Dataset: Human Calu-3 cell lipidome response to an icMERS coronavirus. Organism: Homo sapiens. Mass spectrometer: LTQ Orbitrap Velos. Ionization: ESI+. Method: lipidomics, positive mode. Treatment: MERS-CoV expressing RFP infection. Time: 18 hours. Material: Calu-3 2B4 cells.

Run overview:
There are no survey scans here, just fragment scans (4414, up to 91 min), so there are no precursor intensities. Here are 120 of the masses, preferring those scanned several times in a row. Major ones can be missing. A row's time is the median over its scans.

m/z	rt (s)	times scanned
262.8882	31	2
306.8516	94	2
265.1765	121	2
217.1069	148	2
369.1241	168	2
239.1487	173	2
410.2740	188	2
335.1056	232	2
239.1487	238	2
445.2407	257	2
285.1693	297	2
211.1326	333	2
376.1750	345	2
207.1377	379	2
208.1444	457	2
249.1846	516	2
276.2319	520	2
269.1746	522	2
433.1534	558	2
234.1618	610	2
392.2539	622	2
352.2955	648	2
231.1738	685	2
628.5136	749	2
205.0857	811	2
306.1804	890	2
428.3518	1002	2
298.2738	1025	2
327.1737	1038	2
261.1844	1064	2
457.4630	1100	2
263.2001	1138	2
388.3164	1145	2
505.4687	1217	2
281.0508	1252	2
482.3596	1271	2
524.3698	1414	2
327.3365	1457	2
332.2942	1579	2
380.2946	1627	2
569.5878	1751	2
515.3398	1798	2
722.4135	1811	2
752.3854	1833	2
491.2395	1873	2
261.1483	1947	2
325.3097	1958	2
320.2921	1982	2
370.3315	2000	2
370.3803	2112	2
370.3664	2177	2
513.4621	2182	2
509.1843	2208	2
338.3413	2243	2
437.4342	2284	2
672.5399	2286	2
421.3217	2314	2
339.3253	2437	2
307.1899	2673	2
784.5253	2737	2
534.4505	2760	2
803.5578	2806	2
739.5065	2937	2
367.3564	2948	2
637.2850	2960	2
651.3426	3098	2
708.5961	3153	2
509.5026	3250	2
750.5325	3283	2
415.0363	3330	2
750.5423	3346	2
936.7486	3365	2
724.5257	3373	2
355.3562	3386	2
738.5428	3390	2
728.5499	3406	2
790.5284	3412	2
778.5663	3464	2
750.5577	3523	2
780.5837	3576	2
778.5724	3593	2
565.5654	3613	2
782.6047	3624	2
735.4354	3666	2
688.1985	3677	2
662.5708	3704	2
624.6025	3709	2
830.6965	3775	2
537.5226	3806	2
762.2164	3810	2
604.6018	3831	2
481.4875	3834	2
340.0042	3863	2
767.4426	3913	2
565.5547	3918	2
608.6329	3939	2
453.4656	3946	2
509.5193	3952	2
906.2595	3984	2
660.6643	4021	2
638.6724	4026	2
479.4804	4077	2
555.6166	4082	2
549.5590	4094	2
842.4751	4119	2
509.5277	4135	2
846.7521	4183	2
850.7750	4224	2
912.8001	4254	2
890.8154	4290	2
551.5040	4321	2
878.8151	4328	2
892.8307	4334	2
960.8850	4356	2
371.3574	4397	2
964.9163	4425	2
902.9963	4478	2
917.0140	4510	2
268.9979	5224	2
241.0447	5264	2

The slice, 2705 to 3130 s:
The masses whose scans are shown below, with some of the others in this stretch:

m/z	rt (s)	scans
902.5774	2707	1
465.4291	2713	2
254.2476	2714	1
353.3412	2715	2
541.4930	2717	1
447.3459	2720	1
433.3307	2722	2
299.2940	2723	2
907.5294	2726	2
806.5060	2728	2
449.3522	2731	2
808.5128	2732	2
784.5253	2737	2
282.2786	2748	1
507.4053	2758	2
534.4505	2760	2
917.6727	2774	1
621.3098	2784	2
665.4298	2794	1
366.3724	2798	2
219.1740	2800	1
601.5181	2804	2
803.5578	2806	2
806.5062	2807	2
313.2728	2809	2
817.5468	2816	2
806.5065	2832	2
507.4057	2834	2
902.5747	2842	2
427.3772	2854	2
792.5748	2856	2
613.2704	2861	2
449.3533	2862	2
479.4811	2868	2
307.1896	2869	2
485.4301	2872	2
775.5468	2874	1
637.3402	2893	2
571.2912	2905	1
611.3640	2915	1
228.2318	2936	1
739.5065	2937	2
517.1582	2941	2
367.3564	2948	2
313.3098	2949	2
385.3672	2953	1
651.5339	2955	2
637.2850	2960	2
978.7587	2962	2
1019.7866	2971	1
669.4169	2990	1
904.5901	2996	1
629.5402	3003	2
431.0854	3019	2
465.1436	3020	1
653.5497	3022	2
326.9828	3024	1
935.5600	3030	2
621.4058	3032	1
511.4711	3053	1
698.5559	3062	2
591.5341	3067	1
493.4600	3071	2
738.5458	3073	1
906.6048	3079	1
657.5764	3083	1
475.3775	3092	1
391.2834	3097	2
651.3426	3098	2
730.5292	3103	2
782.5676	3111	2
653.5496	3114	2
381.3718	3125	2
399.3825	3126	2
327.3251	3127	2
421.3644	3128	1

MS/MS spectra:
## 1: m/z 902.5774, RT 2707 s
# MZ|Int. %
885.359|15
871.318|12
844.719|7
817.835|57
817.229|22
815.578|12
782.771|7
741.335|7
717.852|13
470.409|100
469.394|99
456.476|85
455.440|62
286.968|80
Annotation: Best ion formula, uncertain: C47H85NO13P+. Another ion of the same compound would help confirm this.

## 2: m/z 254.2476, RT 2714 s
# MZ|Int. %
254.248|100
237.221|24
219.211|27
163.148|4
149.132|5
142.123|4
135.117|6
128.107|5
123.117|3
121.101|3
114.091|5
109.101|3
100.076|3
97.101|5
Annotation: Likely formula C16H31NO ([M+H]+, ion C16H32NO+). Confidence 0.91. Class: Fatty Acyls.
Fragment ions: 254.248 = C16H32NO+ precursor; 237.221 = C16H29O+ (NH3 lost); 219.211 = C16H27+ (H2O + NH3 lost); 142.123 = C8H16NO+; 135.117 = C10H15+; 128.107 = C7H14NO+; 123.117 = C9H15+; 121.101 = C9H13+; 114.091 = C6H12NO+; 109.101 = C8H13+; 100.076 = C5H10NO+; 97.101 = C7H13+

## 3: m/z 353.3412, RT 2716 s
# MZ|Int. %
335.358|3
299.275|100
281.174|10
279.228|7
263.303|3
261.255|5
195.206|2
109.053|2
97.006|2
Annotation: Best ion formula, uncertain: C23H45O2+. A better scan would help confirm this. Some main peaks are unassigned, so the spectrum may be mixed.

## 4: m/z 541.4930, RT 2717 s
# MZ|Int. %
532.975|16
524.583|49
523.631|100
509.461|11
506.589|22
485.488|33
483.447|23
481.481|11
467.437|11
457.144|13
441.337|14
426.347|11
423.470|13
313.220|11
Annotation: Best ion formula, uncertain: C32H65N2O4+. A better scan would help confirm this.

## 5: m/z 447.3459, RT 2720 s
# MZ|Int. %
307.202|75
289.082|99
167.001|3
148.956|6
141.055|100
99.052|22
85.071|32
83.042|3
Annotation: Best ion formula, uncertain: C28H47O4+. A better scan would help confirm this. Some main peaks are unassigned, so the spectrum may be mixed.

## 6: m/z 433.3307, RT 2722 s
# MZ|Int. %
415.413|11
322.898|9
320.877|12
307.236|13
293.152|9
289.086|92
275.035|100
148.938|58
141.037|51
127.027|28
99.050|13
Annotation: Best ion formula, uncertain: C27H45O4+. A better scan would help confirm this. Some main peaks are unassigned, so the spectrum may be mixed.

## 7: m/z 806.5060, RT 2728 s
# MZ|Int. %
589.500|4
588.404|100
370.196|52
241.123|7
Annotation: Likely formula C48H69N3O6 ([M+Na]+, ion C48H69N3NaO6+). Confidence 0.75. Class: Benzene and substituted derivatives. A better scan would help confirm this.

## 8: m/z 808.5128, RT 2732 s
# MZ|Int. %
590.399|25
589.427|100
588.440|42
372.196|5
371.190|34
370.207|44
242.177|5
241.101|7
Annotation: Best ion formula, uncertain: C48H69N3NaO6+. The selected precursor is its M+2 isotope peak. Confidence 0.63.

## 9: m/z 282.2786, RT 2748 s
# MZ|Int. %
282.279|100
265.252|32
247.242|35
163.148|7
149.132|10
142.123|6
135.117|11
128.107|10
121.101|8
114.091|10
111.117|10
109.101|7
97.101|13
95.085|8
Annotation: Lipid FA 18:1 amide (C18H35NO, [M+H]+), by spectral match. The chain is known only by its carbons and double bonds. Class: fatty acid amide.
Fragment ions: 282.279 = C18H36NO+ precursor; 265.252 = C18H33O+ (NH3 lost); 247.242 = C18H31+ (H2O + NH3 lost); 149.132 = C11H17+; 142.123 = C8H16NO+; 135.117 = C10H15+; 128.107 = C7H14NO+; 121.101 = C9H13+; 114.091 = C6H12NO+; 111.117 = C8H15+; 109.101 = C8H13+; 97.101 = C7H13+; 95.085 = C7H11+

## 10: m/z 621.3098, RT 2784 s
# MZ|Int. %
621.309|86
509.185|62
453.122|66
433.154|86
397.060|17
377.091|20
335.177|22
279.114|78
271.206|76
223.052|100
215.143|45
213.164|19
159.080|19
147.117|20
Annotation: Likely formula C33H50O7P2 ([M+H]+, ion C33H51O7P2+). Confidence 0.96. Class: Benzene and substituted derivatives.
Fragment ions: 621.309 = C33H51O7P2+ precursor; 509.185 = C25H35O7P2+; 453.122 = C21H27O7P2+; 433.154 = C19H31O7P2+; 397.060 = C17H19O7P2+; 377.091 = C15H23O7P2+; 335.177 = C19H28O3P+; 279.114 = C15H20O3P+; 271.206 = C19H27O+; 223.052 = C11H12O3P+; 215.143 = C15H19O+; 213.164 = C16H21+; 159.080 = C11H11O+; 147.117 = C11H15+

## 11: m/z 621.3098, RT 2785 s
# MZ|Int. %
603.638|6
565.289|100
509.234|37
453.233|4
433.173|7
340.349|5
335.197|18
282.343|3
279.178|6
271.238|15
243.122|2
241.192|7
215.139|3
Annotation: The ion is C33H51O7P2+. A better scan would help confirm this.

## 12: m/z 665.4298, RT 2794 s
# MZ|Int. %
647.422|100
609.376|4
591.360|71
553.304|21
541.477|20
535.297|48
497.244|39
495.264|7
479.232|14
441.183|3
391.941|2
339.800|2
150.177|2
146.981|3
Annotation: Losses from the precursor: H2O to 647.422. Formula candidates: C43H57N2O4+ 0.75. If right, neutral C43H56N2O4, [M+H]+. If C43H57N2O4+: peaks explained: 647.422 C43H55N2O3+, 591.360 C39H47N2O3+, 553.304 C35H41N2O4+, 535.297 C35H39N2O3+, 497.244 C31H33N2O4+, 495.264 C32H35N2O3+, 479.232 C31H31N2O3+. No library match.

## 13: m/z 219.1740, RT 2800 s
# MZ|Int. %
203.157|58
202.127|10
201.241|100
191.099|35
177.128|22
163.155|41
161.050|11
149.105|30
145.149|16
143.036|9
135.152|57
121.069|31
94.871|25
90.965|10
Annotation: Losses from the precursor: C3H6 to 177.128. Formula: undetermined. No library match.

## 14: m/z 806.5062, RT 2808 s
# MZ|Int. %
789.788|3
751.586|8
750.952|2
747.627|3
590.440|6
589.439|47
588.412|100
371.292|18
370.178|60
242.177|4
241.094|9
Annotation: [M+Na]+ of C48H69N3O6; best candidate, uncertain: Irganox 3114, CC(C)(C)c1cc(Cn2c(=O)n(Cc3cc(C(C)(C)C)c(O)c(C(C)(C)C)c3)c(=O)n(Cc3cc(C(C)(C)C)c(O)c(C(C)(C)C)c3)c2=O)cc(C(C)(C)C)c1O. Confidence 0.64. Class: Benzene and substituted derivatives. A better scan would help confirm this.
Fragment ions: 588.412 = C35H55N3NaO3+; 371.292 = C23H40NaO2+; 370.178 = C23H25NNaO2+; 241.094 = C12H14N2NaO2+
Chance of each structure for C48H69N3O6 [M+Na]+: Irganox 3114, CC(C)(C)c1cc(Cn2c(=O)n(Cc3cc(C(C)(C)C)c(O)c(C(C)(C)C)c3)c(=O)n(Cc3cc(C(C)(C)C)c(O)c(C(C)(C)C)c3)c2=O)cc(C(C)(C)C)c1O 64%; other 36%

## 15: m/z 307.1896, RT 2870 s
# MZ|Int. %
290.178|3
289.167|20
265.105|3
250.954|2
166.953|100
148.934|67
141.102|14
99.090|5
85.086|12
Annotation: The ion is C18H27O4+. A better scan would help confirm this. Some main peaks are unassigned, so the spectrum may be mixed.

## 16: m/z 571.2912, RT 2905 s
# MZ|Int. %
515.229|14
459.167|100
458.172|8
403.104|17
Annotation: [M+Na]+ of C27H50O7P2; best candidate, uncertain: Belfosdil, CCCCOP(=O)(CC(CCOc1ccccc1)CP(=O)(OCCCC)OCCCC)OCCCC. Confidence 0.57. Class: Organic phosphonic acids and derivatives.
Fragment ions: 515.229 = C23H42NaO7P2+ (C4H8 lost); 459.167 = C19H34NaO7P2+; 403.104 = C15H26NaO7P2+
Chance of each structure for C27H50O7P2 [M+Na]+: Belfosdil, CCCCOP(=O)(CC(CCOc1ccccc1)CP(=O)(OCCCC)OCCCC)OCCCC 57%; other 43%

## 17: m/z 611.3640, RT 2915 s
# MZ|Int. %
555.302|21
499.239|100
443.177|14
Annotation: Best ion formula, uncertain: C40H52O3P+. Confidence 0.66.
Fragment ions: 555.302 = C36H44O3P+ (C4H8 lost); 499.239 = C32H36O3P+; 443.177 = C28H28O3P+
Chance of each structure for C40H51O3P [M+H]+: CC(C)(C)c1ccc(OP(Oc2ccc(-c3ccccc3)cc2)Oc2ccc(C(C)(C)C)cc2C(C)(C)C)c(C(C)(C)C)c1 (in silico) 10%; other 90%

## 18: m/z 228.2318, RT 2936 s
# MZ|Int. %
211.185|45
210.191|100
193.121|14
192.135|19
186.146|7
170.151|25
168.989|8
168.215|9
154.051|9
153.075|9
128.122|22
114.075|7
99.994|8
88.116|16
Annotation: Best ion formula, uncertain: C14H30NO+.

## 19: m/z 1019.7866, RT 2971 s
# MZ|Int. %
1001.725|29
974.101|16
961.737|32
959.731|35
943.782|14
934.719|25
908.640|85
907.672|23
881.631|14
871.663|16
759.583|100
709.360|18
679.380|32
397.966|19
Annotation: Best ion formula, uncertain: C59H107N2O11+. Another ion of the same compound would help confirm this.

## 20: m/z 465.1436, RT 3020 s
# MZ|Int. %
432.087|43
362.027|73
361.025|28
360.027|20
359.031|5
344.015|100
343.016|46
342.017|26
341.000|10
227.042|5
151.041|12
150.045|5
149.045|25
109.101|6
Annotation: Low-mass fragments fit 149.045 C5H9O5+, 109.101 C8H13+. Formula: undetermined. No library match.

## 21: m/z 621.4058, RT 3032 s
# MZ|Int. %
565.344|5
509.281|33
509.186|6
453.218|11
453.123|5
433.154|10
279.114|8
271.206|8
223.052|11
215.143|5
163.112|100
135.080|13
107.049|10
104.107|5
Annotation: Low-mass fragments fit 163.112 C11H15O+, 135.080 C9H11O+, 107.049 C7H7O+. Formula: undetermined. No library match.

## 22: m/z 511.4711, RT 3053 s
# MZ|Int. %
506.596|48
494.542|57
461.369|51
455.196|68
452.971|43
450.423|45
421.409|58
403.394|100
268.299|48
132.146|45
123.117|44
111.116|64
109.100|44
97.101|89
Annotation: Best ion formula, uncertain: C32H63O4+. A better scan would help confirm this.

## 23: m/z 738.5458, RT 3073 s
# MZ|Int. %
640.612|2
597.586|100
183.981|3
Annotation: Best ion formula, uncertain: C40H77NNaO9+. Another ion of the same compound would help confirm this.

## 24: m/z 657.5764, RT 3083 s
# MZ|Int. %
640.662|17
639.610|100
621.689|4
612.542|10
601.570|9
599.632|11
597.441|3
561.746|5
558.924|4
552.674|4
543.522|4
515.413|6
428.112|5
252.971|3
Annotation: Likely inorganic or metal-containing ion. Confidence 0.65.

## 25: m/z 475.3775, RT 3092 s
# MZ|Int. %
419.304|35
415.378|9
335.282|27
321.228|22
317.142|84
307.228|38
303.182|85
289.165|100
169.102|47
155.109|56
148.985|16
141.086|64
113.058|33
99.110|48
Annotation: The ion is C30H51O4+. A better scan would help confirm this. Some main peaks are unassigned, so the spectrum may be mixed.

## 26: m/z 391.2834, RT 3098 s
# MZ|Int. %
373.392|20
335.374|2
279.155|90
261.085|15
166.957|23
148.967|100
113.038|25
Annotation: Best ion formula, uncertain: C24H39O4+. Some main peaks are unassigned, so the spectrum may be mixed.

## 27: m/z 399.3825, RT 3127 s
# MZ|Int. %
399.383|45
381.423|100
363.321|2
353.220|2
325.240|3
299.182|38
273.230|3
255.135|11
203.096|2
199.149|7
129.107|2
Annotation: Best ion formula, uncertain: C25H51O3+. Another ion of the same compound would help confirm this. Some main peaks are unassigned, so the spectrum may be mixed.

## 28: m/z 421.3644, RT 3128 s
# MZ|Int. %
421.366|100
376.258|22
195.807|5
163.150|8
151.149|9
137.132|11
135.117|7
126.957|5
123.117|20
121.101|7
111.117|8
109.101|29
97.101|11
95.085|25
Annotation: Low-mass fragments fit 137.132 C10H17+, 135.117 C10H15+, 123.117 C9H15+, 121.101 C9H13+, 111.117 C8H15+, 109.101 C8H13+, 97.101 C7H13+, 95.085 C7H11+. Formula: undetermined. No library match.

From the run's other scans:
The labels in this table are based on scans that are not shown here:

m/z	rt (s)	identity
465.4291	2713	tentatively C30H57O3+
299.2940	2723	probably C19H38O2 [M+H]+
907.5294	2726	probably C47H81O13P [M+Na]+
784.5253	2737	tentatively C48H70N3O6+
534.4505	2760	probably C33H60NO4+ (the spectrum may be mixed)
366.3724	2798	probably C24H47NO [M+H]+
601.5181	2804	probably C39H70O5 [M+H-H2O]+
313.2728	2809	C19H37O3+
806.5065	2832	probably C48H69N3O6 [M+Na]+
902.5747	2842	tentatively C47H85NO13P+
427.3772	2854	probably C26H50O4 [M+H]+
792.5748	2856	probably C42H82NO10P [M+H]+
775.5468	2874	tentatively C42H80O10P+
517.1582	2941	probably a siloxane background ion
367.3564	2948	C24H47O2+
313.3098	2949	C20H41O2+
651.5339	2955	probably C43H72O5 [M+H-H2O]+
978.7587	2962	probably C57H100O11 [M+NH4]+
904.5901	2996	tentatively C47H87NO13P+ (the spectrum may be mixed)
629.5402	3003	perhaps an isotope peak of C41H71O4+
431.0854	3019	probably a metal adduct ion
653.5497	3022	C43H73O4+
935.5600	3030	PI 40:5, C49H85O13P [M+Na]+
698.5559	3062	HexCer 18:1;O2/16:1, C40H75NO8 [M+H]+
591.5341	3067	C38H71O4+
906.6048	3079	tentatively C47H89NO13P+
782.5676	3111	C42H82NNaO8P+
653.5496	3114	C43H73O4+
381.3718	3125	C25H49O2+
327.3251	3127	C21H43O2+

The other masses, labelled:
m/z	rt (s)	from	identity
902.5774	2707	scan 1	tentatively C47H85NO13P+
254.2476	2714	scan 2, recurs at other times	probably C16H31NO [M+H]+ (perhaps background, or a peak's tail)
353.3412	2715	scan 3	tentatively C23H45O2+ (the spectrum may be mixed)
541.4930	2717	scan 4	tentatively C32H65N2O4+
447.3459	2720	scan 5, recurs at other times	tentatively C28H47O4+ (the spectrum may be mixed) (perhaps background, or a peak's tail)
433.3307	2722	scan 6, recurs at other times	tentatively C27H45O4+ (the spectrum may be mixed) (perhaps background, or a peak's tail)
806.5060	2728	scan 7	probably C48H69N3O6 [M+Na]+
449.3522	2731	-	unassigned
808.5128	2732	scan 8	perhaps an isotope peak of C48H69N3NaO6+
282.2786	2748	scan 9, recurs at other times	putatively FA 18:1 amide, C18H35NO [M+H]+, usually a lab contaminant (perhaps background, or a peak's tail)
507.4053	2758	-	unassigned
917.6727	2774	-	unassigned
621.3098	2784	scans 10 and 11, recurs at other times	probably C33H50O7P2 [M+H]+ (perhaps background, or a peak's tail)
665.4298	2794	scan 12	unassigned
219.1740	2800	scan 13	unassigned
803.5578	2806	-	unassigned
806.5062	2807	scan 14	tentatively Irganox 3114, C48H69N3O6 [M+Na]+, usually a lab contaminant
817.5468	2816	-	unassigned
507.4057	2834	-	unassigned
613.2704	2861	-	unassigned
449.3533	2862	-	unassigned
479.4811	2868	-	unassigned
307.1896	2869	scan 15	probably C18H27O4+ (the spectrum may be mixed)
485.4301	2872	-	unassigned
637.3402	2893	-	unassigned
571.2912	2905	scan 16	tentatively Belfosdil, C27H50O7P2 [M+Na]+
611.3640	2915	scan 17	tentatively C40H52O3P+
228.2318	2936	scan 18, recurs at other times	tentatively C14H30NO+ (perhaps background, or a peak's tail)
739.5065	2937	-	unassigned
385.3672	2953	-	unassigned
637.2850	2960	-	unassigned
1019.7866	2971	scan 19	tentatively C59H107N2O11+
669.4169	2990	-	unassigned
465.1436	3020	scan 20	unassigned
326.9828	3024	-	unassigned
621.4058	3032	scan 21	unassigned
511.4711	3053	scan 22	tentatively C32H63O4+
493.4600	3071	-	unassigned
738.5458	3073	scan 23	tentatively C40H77NNaO9+
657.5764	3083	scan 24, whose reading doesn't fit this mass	unassigned
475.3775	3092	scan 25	probably C30H51O4+ (the spectrum may be mixed)
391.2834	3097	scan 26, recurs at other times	tentatively C24H39O4+ (the spectrum may be mixed) (perhaps background, or a peak's tail)
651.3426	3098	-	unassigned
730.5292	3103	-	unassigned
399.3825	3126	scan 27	tentatively C25H51O3+ (the spectrum may be mixed)
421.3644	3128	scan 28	unassigned